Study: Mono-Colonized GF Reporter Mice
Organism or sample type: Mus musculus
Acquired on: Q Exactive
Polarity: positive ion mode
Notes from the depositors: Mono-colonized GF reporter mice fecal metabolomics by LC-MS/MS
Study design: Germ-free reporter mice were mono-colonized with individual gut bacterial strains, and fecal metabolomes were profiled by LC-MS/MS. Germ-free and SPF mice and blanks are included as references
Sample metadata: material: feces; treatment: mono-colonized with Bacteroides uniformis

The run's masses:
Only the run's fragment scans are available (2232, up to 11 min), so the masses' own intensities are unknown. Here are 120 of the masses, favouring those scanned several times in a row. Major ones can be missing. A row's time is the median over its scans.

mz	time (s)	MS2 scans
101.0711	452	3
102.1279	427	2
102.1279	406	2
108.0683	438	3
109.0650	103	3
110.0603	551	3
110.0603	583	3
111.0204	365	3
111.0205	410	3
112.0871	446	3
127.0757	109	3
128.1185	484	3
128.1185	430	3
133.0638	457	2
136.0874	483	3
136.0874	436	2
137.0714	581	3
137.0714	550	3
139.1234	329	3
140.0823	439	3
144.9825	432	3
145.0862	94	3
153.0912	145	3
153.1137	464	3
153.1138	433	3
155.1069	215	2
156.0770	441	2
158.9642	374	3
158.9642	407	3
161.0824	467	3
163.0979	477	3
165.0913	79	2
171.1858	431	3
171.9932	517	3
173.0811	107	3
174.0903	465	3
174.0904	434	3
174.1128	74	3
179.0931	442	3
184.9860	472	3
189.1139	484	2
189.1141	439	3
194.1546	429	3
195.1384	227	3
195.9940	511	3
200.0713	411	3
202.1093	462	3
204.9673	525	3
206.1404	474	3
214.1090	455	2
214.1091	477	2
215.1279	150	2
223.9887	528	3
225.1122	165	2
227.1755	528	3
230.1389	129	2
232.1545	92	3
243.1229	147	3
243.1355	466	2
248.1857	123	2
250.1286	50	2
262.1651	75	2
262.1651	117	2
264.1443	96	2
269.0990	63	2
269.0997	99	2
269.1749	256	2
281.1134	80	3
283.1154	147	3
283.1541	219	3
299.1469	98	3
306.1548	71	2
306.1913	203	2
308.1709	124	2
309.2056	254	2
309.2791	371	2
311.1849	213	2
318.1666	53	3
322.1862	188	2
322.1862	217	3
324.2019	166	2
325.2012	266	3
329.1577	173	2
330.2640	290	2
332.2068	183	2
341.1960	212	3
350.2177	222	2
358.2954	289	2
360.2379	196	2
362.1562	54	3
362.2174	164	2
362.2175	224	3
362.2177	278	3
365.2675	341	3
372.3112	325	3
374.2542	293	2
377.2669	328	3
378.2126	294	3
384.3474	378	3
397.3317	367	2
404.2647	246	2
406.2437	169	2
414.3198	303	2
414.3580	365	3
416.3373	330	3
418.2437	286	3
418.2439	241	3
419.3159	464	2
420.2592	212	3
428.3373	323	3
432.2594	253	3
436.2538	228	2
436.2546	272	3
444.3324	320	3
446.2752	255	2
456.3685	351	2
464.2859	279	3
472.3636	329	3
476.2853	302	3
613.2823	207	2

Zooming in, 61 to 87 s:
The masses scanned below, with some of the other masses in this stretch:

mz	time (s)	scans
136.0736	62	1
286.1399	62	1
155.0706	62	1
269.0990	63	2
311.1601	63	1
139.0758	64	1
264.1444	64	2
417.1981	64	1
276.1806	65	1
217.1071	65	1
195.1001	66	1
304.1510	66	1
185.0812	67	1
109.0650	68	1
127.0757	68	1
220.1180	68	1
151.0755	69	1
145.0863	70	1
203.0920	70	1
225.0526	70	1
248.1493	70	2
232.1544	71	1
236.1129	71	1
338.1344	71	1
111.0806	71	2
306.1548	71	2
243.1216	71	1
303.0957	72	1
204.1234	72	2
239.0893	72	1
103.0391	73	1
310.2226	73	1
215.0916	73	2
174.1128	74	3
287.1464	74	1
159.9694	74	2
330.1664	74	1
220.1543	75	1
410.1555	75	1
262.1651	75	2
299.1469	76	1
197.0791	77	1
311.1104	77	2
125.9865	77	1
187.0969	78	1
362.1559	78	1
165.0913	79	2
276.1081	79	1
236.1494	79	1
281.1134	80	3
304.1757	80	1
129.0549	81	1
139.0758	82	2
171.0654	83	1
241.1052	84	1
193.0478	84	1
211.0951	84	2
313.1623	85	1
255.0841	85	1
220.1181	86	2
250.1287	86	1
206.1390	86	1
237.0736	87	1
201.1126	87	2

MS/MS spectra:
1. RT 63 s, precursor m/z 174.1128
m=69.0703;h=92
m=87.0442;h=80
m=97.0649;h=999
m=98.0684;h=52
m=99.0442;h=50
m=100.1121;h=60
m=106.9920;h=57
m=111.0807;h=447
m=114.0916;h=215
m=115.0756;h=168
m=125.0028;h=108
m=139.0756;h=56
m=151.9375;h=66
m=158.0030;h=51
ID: Peaks explained: 115.0756 C6H11O2+, 114.0916 C6H12NO+, 111.0807 C7H11O+, 97.0649 C6H9O+, 87.0442 C4H7O2+, 69.0703 C5H9+. The ion is C8H16NO3+.

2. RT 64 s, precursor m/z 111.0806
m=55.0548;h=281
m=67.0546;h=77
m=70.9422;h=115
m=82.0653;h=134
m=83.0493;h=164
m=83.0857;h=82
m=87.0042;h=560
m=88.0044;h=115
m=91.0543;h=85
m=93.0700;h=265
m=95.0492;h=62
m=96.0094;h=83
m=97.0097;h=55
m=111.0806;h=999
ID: Fragment formulas: 93.0700 C7H9+, 83.0857 C6H11+, 83.0493 C5H7O+, 55.0548 C4H7+. Ion formula probably C7H11O+.

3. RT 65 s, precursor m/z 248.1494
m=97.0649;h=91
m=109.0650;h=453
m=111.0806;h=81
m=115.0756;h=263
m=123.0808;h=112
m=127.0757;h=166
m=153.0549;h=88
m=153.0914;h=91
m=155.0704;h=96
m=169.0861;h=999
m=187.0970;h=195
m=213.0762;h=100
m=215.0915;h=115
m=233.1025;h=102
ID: C11H22NO5+; most likely C11H18O5 as [M+NH4]+. No structure assigned.

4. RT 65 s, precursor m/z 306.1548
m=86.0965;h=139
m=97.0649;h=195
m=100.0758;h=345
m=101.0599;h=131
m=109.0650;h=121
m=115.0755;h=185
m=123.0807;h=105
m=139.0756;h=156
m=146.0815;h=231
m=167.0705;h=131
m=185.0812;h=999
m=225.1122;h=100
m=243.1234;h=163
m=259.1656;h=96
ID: Assigned ions: 243.1234 C12H19O5+, 185.0812 C9H13O4+, 167.0705 C9H11O3+, 139.0756 C8H11O2+, 115.0755 C6H11O2+, 97.0649 C6H9O+. The ion is C13H24NO7+.

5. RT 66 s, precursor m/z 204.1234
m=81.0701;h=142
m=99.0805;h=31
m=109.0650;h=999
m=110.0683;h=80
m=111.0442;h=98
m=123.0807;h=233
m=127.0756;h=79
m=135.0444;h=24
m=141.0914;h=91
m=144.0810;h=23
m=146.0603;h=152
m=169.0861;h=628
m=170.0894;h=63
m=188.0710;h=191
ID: Assigned product ions: 169.0861 C9H13O3+, 109.0650 C7H9O+, 81.0701 C6H9+. C9H18NO4+; most likely C9H14O4 as [M+NH4]+. No structure assigned. Likely class: Lactones.

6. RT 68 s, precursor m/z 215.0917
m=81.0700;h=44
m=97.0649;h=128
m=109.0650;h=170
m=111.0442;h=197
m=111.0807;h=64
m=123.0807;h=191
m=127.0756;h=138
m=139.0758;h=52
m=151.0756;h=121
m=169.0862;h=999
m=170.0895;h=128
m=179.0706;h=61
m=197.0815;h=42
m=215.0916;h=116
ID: Fragments: 169.0862 C9H13O3+, 111.0442 C6H7O2+. C10H15O5+; most likely C10H14O5 as [M+H]+. No structure assigned.

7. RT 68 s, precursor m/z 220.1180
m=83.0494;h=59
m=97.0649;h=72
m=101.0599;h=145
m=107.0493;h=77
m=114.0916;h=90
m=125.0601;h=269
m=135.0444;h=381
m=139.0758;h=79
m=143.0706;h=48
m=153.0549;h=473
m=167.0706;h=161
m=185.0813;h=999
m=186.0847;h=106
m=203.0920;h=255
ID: Fragments: 185.0813 C9H13O4+, 153.0549 C8H9O3+, 135.0444 C8H7O2+. C9H18NO5+; most likely C9H14O5 as [M+NH4]+. No structure assigned.

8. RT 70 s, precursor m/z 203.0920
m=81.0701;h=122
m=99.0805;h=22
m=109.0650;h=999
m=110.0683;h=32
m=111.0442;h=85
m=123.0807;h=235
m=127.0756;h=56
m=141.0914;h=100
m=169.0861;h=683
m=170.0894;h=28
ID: Elutes with scan 7, and together they fit one molecule, C9H14O5, as [M+NH4]+ there and [M+H]+ here. That would make the ion C9H15O5+.

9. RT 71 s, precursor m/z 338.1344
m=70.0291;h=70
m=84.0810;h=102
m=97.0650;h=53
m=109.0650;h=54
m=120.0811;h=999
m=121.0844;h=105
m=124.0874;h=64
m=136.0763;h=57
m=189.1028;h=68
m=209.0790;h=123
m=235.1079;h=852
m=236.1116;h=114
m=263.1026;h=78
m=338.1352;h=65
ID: Assigned product ions: 235.1079 C12H15N2O3+, 120.0811 C8H10N+. C15H20N3O6+; most likely C15H19N3O6 as [M+H]+. No structure assigned.
Chance of each structure for C15H19N3O6 [M+H]+: 47% Asp-Phe-Gly, NC(CC(=O)O)C(=O)NC(Cc1ccccc1)C(=O)NCC(=O)O; 3% NC(CC(=O)NC(Cc1ccccc1)C(=O)NCC(=O)O)C(=O)O (in silico); 50% other

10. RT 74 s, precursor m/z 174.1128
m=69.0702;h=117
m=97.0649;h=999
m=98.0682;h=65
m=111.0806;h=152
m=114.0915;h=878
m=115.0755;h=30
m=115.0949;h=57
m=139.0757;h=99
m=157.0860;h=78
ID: Peaks explained: 114.0915 C6H12NO+, 111.0806 C7H11O+, 97.0649 C6H9O+, 69.0702 C5H9+. The ion is C8H16NO3+.

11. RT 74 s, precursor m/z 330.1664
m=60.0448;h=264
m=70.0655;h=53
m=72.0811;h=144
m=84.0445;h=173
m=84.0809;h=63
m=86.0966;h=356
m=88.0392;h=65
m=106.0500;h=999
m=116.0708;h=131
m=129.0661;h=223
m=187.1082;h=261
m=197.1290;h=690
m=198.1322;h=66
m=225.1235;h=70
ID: Peaks explained: 197.1290 C10H17N2O2+, 187.1082 C8H15N2O3+, 129.0661 C5H9N2O2+, 106.0500 C3H8NO3+, 86.0966 C5H12N+, 60.0448 C2H6NO+. The ion is C14H24N3O6+.

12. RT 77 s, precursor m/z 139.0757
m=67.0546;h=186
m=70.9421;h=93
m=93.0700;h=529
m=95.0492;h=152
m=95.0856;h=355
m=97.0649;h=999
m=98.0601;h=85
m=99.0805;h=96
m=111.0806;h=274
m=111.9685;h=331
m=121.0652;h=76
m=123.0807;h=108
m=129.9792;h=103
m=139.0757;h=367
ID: Fragments: 97.0649 C6H9O+, 93.0700 C7H9+. The ion is C8H11O2+.

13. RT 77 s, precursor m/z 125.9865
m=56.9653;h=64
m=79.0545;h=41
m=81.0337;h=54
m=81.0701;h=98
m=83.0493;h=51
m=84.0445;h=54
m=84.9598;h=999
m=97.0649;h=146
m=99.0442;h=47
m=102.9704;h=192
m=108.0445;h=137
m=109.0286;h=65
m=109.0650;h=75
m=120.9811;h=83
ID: Probably not a sample metabolite as such: calcium adduct ion, CaC3H4NO2+.

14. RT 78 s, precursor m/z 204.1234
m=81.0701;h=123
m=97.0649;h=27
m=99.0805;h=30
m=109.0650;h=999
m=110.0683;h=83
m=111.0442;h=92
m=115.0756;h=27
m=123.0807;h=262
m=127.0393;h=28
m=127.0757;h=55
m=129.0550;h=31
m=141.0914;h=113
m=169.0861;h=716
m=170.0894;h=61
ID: Peaks explained: 169.0861 C9H13O3+, 109.0650 C7H9O+, 81.0701 C6H9+. C9H18NO4+; most likely C9H14O4 as [M+NH4]+. No structure assigned. Likely class: Lactones.
Chance of each structure for C9H14O4 [M+NH4]+: 6% 3-(2,2-dimethyl-5-oxooxolan-3-yl)propanoic acid, CC1(C)OC(=O)CC1CCC(=O)O; 4% 3-hydroxy-5,5-dimethyl-3-(2-oxopropyl)oxolan-2-one, CC(=O)CC1(O)CC(C)(C)OC1=O; 90% other

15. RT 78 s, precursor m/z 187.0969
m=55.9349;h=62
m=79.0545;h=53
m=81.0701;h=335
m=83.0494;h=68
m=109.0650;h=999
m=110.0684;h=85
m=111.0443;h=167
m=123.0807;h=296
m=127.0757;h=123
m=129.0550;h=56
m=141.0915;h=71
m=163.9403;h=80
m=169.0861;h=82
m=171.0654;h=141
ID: Peaks explained: 171.0654 C8H11O4+, 169.0861 C9H13O3+, 127.0757 C7H11O2+, 111.0443 C6H7O2+, 109.0650 C7H9O+, 81.0701 C6H9+. The ion is C9H15O4+.

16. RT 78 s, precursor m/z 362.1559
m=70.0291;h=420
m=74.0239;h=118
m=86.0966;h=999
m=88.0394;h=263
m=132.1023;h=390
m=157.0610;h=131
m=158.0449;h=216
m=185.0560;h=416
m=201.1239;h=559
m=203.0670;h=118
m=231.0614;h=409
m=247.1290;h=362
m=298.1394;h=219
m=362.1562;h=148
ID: Fragments: 201.1239 C9H17N2O3+, 86.0966 C5H12N+. C14H24N3O8+; most likely C14H23N3O8 as [M+H]+. No structure assigned.
Chance of each structure for C14H23N3O8 [M+H]+: 12% Asp-Asp-Ile, CCC(C)C(NC(=O)C(CC(=O)O)NC(=O)C(N)CC(=O)O)C(=O)O; 11% Asp-Asp-Leu, CC(C)CC(NC(=O)C(CC(=O)O)NC(=O)C(N)CC(=O)O)C(=O)O; 77% other

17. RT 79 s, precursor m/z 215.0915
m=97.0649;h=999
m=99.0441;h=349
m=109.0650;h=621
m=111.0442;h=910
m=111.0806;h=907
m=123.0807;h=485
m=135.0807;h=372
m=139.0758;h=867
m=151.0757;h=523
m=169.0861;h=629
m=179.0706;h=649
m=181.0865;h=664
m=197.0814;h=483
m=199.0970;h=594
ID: Peaks explained: 179.0706 C10H11O3+, 169.0861 C9H13O3+, 139.0758 C8H11O2+, 111.0806 C7H11O+, 111.0442 C6H7O2+, 97.0649 C6H9O+. The ion is C10H15O5+.

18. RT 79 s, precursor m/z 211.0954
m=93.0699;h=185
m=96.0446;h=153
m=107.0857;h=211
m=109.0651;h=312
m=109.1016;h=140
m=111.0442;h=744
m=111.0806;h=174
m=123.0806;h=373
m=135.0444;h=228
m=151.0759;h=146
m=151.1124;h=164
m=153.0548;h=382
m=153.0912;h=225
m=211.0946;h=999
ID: By mass alone: 153.0548 C8H9O3+, 111.0442 C6H7O2+, 109.0651 C7H9O+, 107.0857 C8H11+, 93.0699 C7H9+.

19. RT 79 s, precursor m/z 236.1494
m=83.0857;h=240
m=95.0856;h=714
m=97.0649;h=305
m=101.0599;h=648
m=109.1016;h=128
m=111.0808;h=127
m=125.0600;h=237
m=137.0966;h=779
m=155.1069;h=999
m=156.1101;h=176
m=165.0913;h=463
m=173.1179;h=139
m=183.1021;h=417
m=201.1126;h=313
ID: Assigned product ions: 165.0913 C10H13O2+, 155.1069 C9H15O2+, 101.0599 C5H9O2+, 95.0856 C7H11+. C10H22NO5+; most likely C10H18O5 as [M+NH4]+. No structure assigned.

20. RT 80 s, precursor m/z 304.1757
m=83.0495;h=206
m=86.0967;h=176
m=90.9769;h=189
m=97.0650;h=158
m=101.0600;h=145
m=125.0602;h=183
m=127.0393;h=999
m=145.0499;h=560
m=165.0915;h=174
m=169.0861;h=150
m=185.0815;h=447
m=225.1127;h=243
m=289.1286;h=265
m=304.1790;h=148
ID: Assigned product ions: 145.0499 C6H9O4+, 127.0393 C6H7O3+. C14H26NO6+; most likely C14H22O6 as [M+NH4]+. No structure assigned.

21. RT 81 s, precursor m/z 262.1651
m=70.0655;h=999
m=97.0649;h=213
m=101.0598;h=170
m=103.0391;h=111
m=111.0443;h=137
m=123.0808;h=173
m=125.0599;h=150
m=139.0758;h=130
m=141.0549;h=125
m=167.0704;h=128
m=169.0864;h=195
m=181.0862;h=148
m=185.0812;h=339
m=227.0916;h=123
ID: Peaks explained: 185.0812 C9H13O4+, 169.0864 C9H13O3+, 101.0598 C5H9O2+, 97.0649 C6H9O+. The ion is C12H24NO5+.

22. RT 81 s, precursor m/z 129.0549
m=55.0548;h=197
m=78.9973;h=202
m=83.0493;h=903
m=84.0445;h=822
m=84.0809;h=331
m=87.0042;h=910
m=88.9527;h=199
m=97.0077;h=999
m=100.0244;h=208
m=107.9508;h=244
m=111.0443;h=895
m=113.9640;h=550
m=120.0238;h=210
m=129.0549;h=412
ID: Losses from the precursor: H2O to 111.0443, CH2O2 to 83.0493, C2H2O3 to 55.0548. By mass alone: 111.0443 C6H7O2+, 84.0445 C4H6NO+, 83.0493 C5H7O+, 55.0548 C4H7+. Commonly read as 84.0445 (glutamate or glutamine fragment), though other structures fit.

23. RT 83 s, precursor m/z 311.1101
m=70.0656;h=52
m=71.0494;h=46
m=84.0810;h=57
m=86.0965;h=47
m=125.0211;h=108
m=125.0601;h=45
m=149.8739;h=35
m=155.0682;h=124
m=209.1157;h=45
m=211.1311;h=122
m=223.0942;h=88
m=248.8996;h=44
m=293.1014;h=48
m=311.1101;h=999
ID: Fragment formulas: 223.0942 C8H11N6O2+, 211.1311 C8H15N6O+, 84.0810 C5H10N+, 70.0656 C4H8N+. Best formula C11H14N6O5 as [M+H]+; not identified further.

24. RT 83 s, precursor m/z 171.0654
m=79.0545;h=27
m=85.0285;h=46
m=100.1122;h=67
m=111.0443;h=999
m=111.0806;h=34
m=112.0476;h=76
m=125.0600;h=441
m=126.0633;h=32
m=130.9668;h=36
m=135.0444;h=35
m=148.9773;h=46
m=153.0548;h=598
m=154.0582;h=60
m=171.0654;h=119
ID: Assigned product ions: 153.0548 C8H9O3+, 125.0600 C7H9O2+, 111.0443 C6H7O2+, 85.0285 C4H5O2+. C8H11O4+; most likely C8H10O4 as [M+H]+. No structure assigned.

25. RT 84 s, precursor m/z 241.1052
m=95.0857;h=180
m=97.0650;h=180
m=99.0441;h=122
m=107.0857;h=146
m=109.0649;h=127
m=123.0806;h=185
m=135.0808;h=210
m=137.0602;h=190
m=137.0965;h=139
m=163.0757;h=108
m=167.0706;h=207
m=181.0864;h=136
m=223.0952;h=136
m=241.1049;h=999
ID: Elutes with scan 19, and the two masses fit one molecule, C10H18O5, as [M+NH4]+ there and [M+Na]+ here. The ion is then C10H18NaO5+.

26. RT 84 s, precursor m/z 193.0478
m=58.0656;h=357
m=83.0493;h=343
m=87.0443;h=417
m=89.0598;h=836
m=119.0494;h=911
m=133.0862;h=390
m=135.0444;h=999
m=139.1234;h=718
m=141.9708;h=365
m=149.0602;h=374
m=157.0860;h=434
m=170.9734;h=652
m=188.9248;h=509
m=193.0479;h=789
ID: Appears at about the same time as scan 24, and together they fit one molecule, C8H10O4, as [M+H]+ there and [M+Na]+ here. That would make the ion C8H10NaO4+.

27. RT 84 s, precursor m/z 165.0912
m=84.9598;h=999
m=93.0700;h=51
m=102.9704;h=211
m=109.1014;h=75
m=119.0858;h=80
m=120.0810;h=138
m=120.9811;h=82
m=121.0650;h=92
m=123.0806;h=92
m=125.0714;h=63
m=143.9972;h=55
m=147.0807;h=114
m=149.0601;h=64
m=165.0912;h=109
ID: Losses from the precursor: H2O to 147.0807. By mass alone: 125.0714 C6H9N2O+, 121.0650 C8H9O+, 120.0810 C8H10N+, 119.0858 C9H11+, 109.1014 C8H13+.

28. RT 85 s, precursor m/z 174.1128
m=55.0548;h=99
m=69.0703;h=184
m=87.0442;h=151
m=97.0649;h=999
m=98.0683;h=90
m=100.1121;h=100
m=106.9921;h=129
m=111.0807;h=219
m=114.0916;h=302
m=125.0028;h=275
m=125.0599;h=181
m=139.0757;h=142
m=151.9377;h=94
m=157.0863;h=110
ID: Peaks explained: 125.0599 C7H9O2+, 114.0916 C6H12NO+, 111.0807 C7H11O+, 97.0649 C6H9O+, 87.0442 C4H7O2+, 69.0703 C5H9+. The ion is C8H16NO3+.

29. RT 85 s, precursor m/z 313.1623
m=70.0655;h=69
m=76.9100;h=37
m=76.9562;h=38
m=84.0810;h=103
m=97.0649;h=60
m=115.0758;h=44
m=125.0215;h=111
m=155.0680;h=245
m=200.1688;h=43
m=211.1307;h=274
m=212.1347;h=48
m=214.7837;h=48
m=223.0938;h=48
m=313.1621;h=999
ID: By mass alone: 115.0758 C6H11O2+, 97.0649 C6H9O+, 84.0810 C5H10N+, 70.0655 C4H8N+. Commonly read as 84.0810 (lysine or pipecolate immonium), 70.0655 (proline immonium), though other structures fit.

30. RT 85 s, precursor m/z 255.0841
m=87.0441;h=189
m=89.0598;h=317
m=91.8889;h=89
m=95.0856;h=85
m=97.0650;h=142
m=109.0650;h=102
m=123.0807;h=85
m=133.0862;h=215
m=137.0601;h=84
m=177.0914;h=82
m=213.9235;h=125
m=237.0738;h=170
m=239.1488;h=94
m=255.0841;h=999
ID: Fragment formulas: 133.0862 C6H13O3+, 89.0598 C4H9O2+, 87.0441 C4H7O2+. Ion formula probably C10H16NaO6+.

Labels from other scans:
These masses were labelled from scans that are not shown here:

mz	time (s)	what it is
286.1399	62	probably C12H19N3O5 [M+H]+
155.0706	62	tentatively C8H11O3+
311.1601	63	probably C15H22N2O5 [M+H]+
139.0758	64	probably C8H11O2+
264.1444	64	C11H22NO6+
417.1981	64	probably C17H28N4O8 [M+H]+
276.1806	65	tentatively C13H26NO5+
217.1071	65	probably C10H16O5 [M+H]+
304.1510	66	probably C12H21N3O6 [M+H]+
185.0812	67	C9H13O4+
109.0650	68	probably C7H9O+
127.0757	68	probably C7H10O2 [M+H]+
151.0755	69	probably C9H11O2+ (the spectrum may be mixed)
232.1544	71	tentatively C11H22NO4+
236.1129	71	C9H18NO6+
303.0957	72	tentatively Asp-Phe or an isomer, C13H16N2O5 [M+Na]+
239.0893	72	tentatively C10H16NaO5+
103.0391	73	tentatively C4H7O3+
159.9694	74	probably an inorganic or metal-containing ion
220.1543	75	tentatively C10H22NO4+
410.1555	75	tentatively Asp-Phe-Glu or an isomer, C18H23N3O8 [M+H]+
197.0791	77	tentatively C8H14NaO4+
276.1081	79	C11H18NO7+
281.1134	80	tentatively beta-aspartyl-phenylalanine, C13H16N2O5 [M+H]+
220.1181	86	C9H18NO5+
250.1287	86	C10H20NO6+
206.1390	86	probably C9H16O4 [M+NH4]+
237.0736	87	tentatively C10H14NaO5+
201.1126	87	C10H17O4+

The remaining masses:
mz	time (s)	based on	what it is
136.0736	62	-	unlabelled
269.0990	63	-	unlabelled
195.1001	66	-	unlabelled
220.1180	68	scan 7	probably C9H14O5 [M+NH4]+
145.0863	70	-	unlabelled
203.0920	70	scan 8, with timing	probably [M+H]+ of the molecule that gives 220.1180 (C9H14O5)
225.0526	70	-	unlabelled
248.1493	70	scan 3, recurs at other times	probably C11H18O5 [M+NH4]+ (perhaps background, or a peak's tail)
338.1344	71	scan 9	probably C15H19N3O6 [M+H]+
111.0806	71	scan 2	tentatively C7H11O+
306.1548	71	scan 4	C13H24NO7+
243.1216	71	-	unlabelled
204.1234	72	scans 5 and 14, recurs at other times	probably C9H14O4 [M+NH4]+ (perhaps background, or a peak's tail)
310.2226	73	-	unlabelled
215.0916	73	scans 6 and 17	probably C10H14O5 [M+H]+
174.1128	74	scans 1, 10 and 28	C8H16NO3+
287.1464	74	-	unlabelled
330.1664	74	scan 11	C14H24N3O6+
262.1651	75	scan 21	C12H24NO5+
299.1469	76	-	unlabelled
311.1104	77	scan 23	probably C11H14N6O5 [M+H]+
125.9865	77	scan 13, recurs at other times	probably a calcium adduct ion (perhaps background, or a peak's tail)
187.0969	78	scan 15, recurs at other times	C9H15O4+ (perhaps background, or a peak's tail)
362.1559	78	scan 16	probably C14H23N3O8 [M+H]+
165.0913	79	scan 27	unlabelled
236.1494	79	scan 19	probably C10H18O5 [M+NH4]+
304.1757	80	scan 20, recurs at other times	probably C14H22O6 [M+NH4]+ (perhaps background, or a peak's tail)
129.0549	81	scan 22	unlabelled
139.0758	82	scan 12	C8H11O2+
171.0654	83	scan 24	probably C8H10O4 [M+H]+
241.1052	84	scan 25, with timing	probably [M+Na]+ of the molecule that gives 236.1494 (C10H18O5)
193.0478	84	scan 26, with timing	probably [M+Na]+ of the molecule that gives 171.0654 (C8H10O4)
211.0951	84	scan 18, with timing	probably [M+Na]+ of the molecule that gives 206.1390 (C9H16O4)
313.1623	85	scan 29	unlabelled
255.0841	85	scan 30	tentatively C10H16NaO6+

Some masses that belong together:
- At 68 s, 2 masses probably come from one molecule, C9H14O5: 220.1180 [M+NH4]+ and 203.0920 [M+H]+.
- At 79 s, 2 masses probably come from one molecule, C10H18O5: 236.1494 [M+NH4]+ and 241.1052 [M+Na]+.
- At 83 s, 2 masses probably come from one molecule, C8H10O4: 171.0654 [M+H]+ and 193.0478 [M+Na]+.
- At 86 s, 2 masses probably come from one molecule, C9H16O4: 206.1390 [M+NH4]+ and 211.0951 [M+Na]+.